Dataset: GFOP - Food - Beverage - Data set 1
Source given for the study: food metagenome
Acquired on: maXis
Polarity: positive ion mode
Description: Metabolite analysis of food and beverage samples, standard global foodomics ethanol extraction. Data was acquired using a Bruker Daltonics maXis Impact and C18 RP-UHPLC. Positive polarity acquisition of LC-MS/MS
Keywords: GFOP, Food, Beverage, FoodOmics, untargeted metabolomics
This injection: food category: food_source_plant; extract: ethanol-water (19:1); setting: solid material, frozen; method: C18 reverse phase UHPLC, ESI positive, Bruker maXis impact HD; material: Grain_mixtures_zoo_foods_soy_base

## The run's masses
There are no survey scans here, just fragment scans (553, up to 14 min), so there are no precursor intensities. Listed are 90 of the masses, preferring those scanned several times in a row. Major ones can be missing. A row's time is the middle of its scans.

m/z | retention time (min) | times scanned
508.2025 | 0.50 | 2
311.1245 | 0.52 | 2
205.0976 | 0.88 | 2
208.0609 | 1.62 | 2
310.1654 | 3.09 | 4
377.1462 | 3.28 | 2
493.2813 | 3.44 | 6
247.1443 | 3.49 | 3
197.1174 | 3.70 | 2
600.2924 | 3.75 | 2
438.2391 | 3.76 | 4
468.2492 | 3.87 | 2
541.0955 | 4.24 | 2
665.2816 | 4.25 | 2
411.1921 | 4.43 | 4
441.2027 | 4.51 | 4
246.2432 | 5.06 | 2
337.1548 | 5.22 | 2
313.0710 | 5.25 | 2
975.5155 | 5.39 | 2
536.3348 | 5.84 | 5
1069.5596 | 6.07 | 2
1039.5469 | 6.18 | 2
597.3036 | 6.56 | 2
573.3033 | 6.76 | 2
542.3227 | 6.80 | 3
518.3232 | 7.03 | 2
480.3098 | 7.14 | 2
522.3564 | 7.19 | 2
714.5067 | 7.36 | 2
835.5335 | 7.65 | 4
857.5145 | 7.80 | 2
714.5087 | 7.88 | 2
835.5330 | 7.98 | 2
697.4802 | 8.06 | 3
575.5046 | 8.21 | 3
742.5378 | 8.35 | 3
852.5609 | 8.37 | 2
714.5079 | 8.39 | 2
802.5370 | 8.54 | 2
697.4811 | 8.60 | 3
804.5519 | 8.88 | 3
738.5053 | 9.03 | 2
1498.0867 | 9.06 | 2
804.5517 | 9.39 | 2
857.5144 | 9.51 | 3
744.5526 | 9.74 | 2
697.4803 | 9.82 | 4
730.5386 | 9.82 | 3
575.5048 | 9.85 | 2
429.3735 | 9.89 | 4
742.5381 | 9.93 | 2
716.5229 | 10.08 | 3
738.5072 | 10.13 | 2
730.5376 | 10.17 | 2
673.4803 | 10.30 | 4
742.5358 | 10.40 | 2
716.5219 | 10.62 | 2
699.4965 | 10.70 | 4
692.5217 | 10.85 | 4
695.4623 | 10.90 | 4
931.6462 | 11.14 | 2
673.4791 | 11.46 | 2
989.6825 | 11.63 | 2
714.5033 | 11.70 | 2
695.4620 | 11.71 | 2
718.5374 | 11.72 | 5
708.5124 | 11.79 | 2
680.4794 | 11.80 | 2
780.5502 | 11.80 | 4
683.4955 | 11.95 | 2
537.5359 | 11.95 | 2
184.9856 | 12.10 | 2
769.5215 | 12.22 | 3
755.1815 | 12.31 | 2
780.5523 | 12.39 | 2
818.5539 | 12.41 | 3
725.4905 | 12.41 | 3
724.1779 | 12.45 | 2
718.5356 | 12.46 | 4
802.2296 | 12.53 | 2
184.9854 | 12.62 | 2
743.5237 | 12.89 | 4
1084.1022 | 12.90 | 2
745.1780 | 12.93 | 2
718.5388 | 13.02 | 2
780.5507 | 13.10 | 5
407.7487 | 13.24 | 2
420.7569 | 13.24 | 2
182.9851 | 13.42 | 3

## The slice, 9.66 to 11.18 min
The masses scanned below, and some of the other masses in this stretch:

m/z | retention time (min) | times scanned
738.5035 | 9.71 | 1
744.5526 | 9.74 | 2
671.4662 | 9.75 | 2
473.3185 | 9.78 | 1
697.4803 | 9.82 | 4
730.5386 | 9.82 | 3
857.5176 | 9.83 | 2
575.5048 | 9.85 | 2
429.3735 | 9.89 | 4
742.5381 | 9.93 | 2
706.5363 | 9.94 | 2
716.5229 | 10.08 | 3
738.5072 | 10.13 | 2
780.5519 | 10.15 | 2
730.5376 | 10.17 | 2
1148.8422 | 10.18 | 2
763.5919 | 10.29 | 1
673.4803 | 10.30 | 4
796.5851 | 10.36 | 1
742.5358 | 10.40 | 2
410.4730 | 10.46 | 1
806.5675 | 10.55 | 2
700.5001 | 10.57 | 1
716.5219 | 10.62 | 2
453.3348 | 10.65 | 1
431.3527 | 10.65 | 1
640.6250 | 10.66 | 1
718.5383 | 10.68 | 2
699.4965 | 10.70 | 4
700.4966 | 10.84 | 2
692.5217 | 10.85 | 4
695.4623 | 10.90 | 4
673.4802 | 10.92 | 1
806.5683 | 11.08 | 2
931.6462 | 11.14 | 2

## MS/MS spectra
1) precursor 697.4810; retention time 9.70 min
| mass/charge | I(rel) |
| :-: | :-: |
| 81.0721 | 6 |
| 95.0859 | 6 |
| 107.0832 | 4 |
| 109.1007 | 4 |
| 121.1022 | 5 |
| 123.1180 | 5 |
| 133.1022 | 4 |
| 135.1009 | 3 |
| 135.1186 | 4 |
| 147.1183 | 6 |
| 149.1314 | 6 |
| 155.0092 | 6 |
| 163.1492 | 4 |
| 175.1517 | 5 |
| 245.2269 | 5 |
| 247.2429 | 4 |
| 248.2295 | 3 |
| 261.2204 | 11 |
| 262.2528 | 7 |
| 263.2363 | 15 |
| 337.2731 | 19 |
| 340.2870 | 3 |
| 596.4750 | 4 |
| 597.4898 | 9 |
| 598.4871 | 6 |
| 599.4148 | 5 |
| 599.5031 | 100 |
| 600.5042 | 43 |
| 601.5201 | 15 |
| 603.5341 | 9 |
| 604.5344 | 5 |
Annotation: Ion C39H70O8P+, likely [M+H]+ of C39H69O8P; structure open. This scan alone may not settle the call. Confidence 0.92.
Peak assignments:
  601.5201 C39H69O4+
  599.5031 C39H67O4+
  597.4898 C39H65O4+
  337.2731 C21H37O3+
  263.2363 C18H31O+
  261.2204 C18H29O+
  247.2429 C18H31+
  245.2269 C18H29+
  133.1022 C10H13+
  121.1022 C9H13+
  109.1007 C8H13+
  95.0859 C7H11+

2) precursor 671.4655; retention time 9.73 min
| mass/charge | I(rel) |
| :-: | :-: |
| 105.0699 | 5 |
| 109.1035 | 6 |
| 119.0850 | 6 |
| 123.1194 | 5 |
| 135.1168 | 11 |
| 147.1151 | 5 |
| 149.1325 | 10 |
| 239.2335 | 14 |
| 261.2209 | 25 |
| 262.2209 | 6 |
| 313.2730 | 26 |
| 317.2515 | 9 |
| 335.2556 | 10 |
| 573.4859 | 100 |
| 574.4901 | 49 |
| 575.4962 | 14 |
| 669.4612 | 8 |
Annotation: Likely the lipid PA 34:3 (C37H67O8P, [M+H]+). This scan alone may not settle the call. Confidence 0.74.
Peak assignments:
  573.4859 C37H65O4+
  313.2730 C19H37O3+
  261.2209 C18H29O+
  149.1325 C11H17+
  135.1168 C10H15+
  119.0850 C9H11+
  105.0699 C8H9+

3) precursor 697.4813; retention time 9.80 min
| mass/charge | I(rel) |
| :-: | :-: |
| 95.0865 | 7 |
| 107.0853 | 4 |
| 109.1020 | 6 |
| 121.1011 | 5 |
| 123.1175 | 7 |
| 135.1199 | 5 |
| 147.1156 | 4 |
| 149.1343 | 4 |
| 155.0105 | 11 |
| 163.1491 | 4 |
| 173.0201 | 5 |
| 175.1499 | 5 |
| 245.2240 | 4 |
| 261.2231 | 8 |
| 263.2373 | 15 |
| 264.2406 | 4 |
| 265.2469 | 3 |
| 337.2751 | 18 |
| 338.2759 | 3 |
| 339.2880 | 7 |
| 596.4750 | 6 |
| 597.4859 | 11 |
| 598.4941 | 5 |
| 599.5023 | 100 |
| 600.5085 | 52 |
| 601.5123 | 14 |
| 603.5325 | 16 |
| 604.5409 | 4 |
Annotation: A weak lead: PA 36:4, C39H69O8P, [M+H]+. Confidence 0.52.
Peak assignments:
  599.5023 C39H67O4+
  597.4859 C39H65O4+
  339.2880 C21H39O3+
  337.2751 C21H37O3+
  263.2373 C18H31O+
  163.1491 C12H19+
  155.0105 C3H8O5P+
  123.1175 C9H15+
  121.1011 C9H13+
  109.1020 C8H13+
  95.0865 C7H11+

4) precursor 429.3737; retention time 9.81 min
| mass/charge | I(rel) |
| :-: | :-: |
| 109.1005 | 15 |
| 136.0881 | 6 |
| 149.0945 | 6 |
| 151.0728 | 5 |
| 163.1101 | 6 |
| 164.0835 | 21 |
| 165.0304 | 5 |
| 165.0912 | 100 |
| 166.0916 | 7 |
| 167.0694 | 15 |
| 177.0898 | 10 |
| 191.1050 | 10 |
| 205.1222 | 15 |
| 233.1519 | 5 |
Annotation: Ion formula C29H49O2+; adduct and structure open. This scan alone may not settle the call. Confidence 0.97.
Peak assignments:
  205.1222 C13H17O2+
  165.0912 C10H13O2+
  164.0835 C10H12O2+•
  109.1005 C8H13+

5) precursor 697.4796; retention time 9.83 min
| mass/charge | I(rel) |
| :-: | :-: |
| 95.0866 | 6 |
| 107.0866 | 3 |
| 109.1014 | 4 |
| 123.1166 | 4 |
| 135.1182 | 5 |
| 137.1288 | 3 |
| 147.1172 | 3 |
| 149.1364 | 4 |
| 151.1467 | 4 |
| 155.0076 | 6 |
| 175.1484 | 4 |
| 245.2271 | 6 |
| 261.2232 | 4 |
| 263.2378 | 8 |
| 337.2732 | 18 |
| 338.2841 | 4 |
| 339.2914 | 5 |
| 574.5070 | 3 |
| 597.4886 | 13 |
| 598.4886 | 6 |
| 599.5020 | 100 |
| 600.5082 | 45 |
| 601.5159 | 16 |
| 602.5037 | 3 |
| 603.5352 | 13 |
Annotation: Ion C39H70O8P+, likely [M+H]+ of C39H69O8P; structure open. This scan alone may not settle the call. Confidence 0.90.
Peak assignments:
  599.5020 C39H67O4+
  597.4886 C39H65O4+
  337.2732 C21H37O3+
  263.2378 C18H31O+
  245.2271 C18H29+
  175.1484 C13H19+

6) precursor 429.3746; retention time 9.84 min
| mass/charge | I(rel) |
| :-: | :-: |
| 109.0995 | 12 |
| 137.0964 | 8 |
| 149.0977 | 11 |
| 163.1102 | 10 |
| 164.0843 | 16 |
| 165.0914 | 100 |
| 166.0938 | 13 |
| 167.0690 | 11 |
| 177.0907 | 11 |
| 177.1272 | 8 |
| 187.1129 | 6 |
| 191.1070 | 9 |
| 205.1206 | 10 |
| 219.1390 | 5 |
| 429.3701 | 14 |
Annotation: Ion formula C29H49O2+; adduct and structure open. This scan alone may not settle the call. Confidence 0.96.
Peak assignments:
  429.3701 precursor
  219.1390 C14H19O2+
  191.1070 C12H15O2+
  177.1272 C12H17O+
  177.0907 C11H13O2+
  165.0914 C10H13O2+
  164.0843 C10H12O2+•
  137.0964 C9H13O+

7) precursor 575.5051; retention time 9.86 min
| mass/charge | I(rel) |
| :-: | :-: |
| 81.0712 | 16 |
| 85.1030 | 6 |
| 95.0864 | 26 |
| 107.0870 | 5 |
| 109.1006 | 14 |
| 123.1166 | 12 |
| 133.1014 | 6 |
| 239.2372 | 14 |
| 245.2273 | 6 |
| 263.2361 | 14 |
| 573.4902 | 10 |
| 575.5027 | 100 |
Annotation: Best ion formula, uncertain: C37H67O4+. Confidence 0.56.
Peak assignments:
  575.5027 precursor
  263.2361 C18H31O+
  245.2273 C18H29+
  239.2372 C16H31O+
  133.1014 C10H13+
  123.1166 C9H15+
  109.1006 C8H13+
  95.0864 C7H11+

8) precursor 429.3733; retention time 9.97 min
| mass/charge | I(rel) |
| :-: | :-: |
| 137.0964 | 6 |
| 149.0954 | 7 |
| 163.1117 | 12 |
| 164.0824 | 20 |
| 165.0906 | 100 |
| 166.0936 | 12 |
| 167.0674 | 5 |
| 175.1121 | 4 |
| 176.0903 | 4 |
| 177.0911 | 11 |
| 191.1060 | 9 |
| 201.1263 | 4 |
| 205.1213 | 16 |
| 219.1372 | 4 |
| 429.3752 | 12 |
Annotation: Ion formula C29H49O2+; adduct and structure open. This scan alone may not settle the call. Confidence 0.97.
Peak assignments:
  429.3752 precursor
  191.1060 C12H15O2+
  177.0911 C11H13O2+
  175.1121 C12H15O+
  165.0906 C10H13O2+
  164.0824 C10H12O2+•
  163.1117 C11H15O+
  149.0954 C10H13O+
  137.0964 C9H13O+

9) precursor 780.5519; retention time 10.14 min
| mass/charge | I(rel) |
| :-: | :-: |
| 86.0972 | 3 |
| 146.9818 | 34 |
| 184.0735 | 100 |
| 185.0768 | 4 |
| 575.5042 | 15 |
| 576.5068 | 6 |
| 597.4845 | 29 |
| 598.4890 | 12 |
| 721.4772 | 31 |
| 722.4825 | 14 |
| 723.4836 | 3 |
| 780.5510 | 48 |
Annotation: Best ion formula, uncertain: C42H80NNaO8P+. Confidence 0.62. Likely class: Glycerophospholipids.
Peak assignments:
  780.5510 precursor
  721.4772 C39H71NaO8P+
  146.9818 C2H5NaO4P+

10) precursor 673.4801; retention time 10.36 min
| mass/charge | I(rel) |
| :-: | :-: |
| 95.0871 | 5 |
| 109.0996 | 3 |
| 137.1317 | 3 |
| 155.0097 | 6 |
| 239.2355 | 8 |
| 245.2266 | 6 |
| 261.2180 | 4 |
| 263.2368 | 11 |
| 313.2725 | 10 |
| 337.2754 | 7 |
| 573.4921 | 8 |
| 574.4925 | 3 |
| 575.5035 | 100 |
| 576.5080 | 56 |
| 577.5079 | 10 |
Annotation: Likely the lipid PA 34:2 (C37H69O8P, [M+H]+). This ion alone may not settle the call. Confidence 0.85.
Peak assignments:
  575.5035 C37H67O4+
  337.2754 C21H37O3+
  313.2725 C19H37O3+
  263.2368 C18H31O+
  245.2266 C18H29+
  155.0097 C3H8O5P+

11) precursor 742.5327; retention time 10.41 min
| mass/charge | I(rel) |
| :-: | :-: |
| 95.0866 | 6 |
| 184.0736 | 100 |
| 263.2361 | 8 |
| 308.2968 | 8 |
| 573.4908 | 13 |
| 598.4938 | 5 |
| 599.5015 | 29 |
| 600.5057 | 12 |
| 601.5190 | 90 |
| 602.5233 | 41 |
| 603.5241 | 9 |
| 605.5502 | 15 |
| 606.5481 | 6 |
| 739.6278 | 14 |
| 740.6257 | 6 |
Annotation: Best ion formula, uncertain: C41H75NO8P+. What was isolated is the M+2 isotope of that ion. Confidence 0.55.

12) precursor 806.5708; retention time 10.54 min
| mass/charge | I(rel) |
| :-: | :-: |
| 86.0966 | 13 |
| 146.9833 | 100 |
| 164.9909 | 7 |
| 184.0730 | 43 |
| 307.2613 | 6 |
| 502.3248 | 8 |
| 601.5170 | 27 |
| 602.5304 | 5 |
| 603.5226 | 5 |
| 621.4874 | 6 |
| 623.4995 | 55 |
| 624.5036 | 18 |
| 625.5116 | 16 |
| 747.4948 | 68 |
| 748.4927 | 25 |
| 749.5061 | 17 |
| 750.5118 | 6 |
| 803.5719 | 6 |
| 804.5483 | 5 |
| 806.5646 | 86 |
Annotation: Best ion formula, uncertain: C44H82NNaO8P+. Confidence 0.74. Likely class: Glycerophospholipids.
Peak assignments:
  806.5646 precursor
  749.5061 C41H75NaO8P+
  748.4927 C40H72NNaO8P+
  747.4948 C41H73NaO8P+
  502.3248 C24H50NNaO6P+
  307.2613 C18H36NaO2+
  146.9833 C4H4O4P+
  86.0966 C5H12N+

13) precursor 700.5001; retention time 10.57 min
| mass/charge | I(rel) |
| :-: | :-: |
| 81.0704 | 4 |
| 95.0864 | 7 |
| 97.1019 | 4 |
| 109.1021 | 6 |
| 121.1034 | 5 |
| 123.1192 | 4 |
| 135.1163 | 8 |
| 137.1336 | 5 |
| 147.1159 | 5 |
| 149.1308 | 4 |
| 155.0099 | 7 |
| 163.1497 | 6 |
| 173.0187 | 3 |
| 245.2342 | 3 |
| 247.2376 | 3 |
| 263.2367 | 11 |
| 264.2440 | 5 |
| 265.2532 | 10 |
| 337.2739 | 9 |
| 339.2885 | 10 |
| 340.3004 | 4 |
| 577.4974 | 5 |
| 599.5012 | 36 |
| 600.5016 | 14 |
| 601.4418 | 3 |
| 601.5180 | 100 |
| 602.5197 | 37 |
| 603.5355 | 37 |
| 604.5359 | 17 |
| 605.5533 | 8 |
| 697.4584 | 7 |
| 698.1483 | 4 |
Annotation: [M+H]+ of C39H71O8P; a weak lead is CCC=CCC=CCC=CCCCCCCCC(=O)OC(COC(=O)CCCCCCCCCCCCCCC)COP(=O)(O)OCC or something close to it. What was isolated is the M+1 isotope of that ion. Confidence 0.52.

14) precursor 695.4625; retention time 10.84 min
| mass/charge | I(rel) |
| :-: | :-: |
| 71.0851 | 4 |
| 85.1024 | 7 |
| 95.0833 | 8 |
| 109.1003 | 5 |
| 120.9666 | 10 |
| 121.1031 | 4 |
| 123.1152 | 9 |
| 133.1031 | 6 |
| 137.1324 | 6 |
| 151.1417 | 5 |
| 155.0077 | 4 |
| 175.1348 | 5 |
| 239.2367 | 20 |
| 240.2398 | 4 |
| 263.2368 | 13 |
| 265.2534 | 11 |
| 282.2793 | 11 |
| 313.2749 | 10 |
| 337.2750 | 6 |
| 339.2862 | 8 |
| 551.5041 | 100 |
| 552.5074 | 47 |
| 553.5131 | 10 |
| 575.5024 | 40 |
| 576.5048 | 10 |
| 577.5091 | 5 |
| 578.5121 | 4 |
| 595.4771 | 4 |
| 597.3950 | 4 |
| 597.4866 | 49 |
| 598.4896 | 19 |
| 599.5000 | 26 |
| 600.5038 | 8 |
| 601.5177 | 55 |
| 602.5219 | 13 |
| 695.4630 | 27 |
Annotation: Ion C37H69NaO8P+, likely [M+Na]+ of C37H69O8P; structure open. This scan alone may not settle the call. Confidence 0.86.
Peak assignments:
  695.4630 precursor
  599.5000 C37H68NaO4+
  597.4866 C37H66NaO4+
  575.5024 C35H68NaO4+
  339.2862 C19H40NaO3+
  337.2750 C21H37O3+
  313.2749 C19H37O3+
  265.2534 C18H33O+
  263.2368 C18H31O+
  239.2367 C16H31O+
  137.1324 C10H17+
  109.1003 C8H13+
  71.0851 C5H11+

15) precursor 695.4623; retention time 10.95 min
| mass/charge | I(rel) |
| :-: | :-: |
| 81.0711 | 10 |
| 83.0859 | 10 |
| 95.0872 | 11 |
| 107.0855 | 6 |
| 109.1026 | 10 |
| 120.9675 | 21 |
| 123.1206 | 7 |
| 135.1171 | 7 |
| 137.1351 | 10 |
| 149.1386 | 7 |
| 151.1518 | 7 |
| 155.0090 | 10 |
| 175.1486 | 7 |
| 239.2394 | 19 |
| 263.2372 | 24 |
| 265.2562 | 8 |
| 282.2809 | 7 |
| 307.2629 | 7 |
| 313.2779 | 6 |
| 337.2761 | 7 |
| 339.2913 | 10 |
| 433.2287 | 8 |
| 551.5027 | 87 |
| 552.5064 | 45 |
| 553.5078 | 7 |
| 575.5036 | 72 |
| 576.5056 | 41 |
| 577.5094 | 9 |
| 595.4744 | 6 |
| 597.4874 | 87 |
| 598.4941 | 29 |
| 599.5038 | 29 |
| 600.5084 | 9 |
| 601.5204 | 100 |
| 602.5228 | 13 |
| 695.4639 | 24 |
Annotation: Ion formula C37H69NaO8P+; adduct and structure open. Confidence 0.93.
Peak assignments:
  695.4639 precursor
  599.5038 C37H68NaO4+
  598.4941 C37H67NaO4+•
  597.4874 C37H66NaO4+
  575.5036 C35H68NaO4+
  339.2913 C21H39O3+
  307.2629 C20H35O2+
  263.2372 C18H31O+
  175.1486 C13H19+
  135.1171 C10H15+
  107.0855 C8H11+
  83.0859 C6H11+

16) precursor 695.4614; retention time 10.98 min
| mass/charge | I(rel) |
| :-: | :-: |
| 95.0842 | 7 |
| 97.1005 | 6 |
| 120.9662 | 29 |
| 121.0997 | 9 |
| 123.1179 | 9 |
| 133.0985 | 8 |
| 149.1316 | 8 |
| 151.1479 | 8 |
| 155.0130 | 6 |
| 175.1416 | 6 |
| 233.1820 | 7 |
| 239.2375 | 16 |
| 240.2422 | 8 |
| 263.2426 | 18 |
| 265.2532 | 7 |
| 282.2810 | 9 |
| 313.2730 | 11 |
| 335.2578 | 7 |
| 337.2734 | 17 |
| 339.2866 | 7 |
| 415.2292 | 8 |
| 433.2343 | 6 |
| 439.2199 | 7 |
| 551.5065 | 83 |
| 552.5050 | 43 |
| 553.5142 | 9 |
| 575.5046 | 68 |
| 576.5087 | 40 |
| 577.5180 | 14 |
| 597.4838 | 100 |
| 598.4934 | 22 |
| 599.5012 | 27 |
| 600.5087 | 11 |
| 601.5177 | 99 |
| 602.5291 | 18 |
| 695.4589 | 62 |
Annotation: Ion C37H69NaO8P+, likely [M+Na]+ of C37H69O8P; structure open. Confidence 0.92. Likely class: Glycerophospholipids.
Peak assignments:
  695.4589 precursor
  599.5012 C37H68NaO4+
  598.4934 C37H67NaO4+•
  597.4838 C37H66NaO4+
  551.5065 C35H67O4+
  339.2866 C19H40NaO3+
  337.2734 C21H37O3+
  335.2578 C21H35O3+
  313.2730 C19H37O3+
  265.2532 C18H33O+
  239.2375 C16H31O+
  151.1479 C11H19+
  97.1005 C7H13+

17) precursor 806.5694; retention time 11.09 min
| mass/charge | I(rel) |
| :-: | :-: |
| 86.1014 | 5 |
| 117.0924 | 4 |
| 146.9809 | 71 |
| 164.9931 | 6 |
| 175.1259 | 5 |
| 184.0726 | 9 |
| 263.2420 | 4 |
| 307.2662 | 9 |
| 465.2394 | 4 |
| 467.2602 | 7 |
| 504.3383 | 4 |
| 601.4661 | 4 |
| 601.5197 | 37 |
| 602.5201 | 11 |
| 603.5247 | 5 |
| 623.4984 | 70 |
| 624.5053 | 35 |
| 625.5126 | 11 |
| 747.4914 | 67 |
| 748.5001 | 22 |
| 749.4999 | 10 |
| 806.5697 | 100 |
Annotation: Best ion formula, uncertain: C44H82NNaO8P+. Confidence 0.74.
Peak assignments:
  806.5697 precursor
  749.4999 C40H73NNaO8P+•
  748.5001 C41H74NaO8P+•
  747.4914 C41H73NaO8P+
  465.2394 C23H39NaO6P+
  164.9931 C2H7NaO5P+
  146.9809 C2H5NaO4P+

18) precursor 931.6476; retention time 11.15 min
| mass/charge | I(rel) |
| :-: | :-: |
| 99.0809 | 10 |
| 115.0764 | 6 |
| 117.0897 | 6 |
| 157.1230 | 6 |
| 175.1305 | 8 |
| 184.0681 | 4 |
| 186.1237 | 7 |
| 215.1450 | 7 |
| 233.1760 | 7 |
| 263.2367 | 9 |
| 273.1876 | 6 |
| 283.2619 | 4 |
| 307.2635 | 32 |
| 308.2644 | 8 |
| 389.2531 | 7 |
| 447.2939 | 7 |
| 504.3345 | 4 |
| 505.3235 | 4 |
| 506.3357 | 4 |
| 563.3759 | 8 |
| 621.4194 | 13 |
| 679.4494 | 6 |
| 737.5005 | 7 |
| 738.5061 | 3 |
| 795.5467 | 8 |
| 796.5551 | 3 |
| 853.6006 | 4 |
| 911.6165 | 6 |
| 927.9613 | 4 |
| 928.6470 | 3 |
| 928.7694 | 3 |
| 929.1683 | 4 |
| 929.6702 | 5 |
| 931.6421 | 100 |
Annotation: Mass differences fit C6H6 to 853.6006. Low-mass fragments fit 157.1230 C9H17O2+, 99.0809 C6H11O+.

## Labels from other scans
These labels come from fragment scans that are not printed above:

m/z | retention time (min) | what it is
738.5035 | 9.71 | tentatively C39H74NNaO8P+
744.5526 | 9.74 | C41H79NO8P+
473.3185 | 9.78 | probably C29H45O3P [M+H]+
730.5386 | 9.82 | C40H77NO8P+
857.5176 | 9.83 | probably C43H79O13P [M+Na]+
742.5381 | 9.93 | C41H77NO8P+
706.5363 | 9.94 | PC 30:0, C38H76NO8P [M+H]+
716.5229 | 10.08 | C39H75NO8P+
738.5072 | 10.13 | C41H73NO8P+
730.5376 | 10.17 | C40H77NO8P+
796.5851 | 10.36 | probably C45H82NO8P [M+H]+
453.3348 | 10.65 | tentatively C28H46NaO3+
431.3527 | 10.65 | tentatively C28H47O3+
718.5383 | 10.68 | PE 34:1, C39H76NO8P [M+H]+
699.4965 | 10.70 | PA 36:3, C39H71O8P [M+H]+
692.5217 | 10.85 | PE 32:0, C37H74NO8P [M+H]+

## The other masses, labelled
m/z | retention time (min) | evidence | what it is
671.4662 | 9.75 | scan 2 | likely PA 34:3, C37H67O8P [M+H]+
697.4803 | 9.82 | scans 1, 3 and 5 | tentatively PA 36:4, C39H69O8P [M+H]+
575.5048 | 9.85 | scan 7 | tentatively C37H67O4+
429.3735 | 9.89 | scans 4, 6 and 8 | probably C29H49O2+
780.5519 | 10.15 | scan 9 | tentatively C42H80NNaO8P+
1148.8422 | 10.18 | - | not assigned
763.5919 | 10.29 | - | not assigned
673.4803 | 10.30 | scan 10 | likely PA 34:2, C37H69O8P [M+H]+
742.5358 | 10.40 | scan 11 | perhaps an isotope peak of C41H75NO8P+
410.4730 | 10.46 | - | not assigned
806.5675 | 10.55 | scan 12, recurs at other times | tentatively C44H82NNaO8P+ (perhaps background, or a peak's tail)
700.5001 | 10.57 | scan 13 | perhaps an isotope peak of C39H72O8P+
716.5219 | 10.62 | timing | probably [M+NH4]+ of the molecule that gives 699.4965 (PA 36:3)
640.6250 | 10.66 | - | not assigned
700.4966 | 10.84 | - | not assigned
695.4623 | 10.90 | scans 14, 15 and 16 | probably C37H69O8P [M+Na]+
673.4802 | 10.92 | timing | probably [M+H]+ of the molecule that gives 695.4623 (C37H69O8P)
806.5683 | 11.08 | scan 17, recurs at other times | tentatively C44H82NNaO8P+ (perhaps background, or a peak's tail)
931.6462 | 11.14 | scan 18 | not assigned

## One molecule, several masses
- At 10.70 min, 2 masses probably come from one molecule, PA 36:3 (C39H71O8P): 699.4965 [M+H]+ and 716.5219 [M+NH4]+.
- At 10.90 min, 2 masses probably come from one molecule, C37H69O8P: 695.4623 [M+Na]+ and 673.4802 [M+H]+.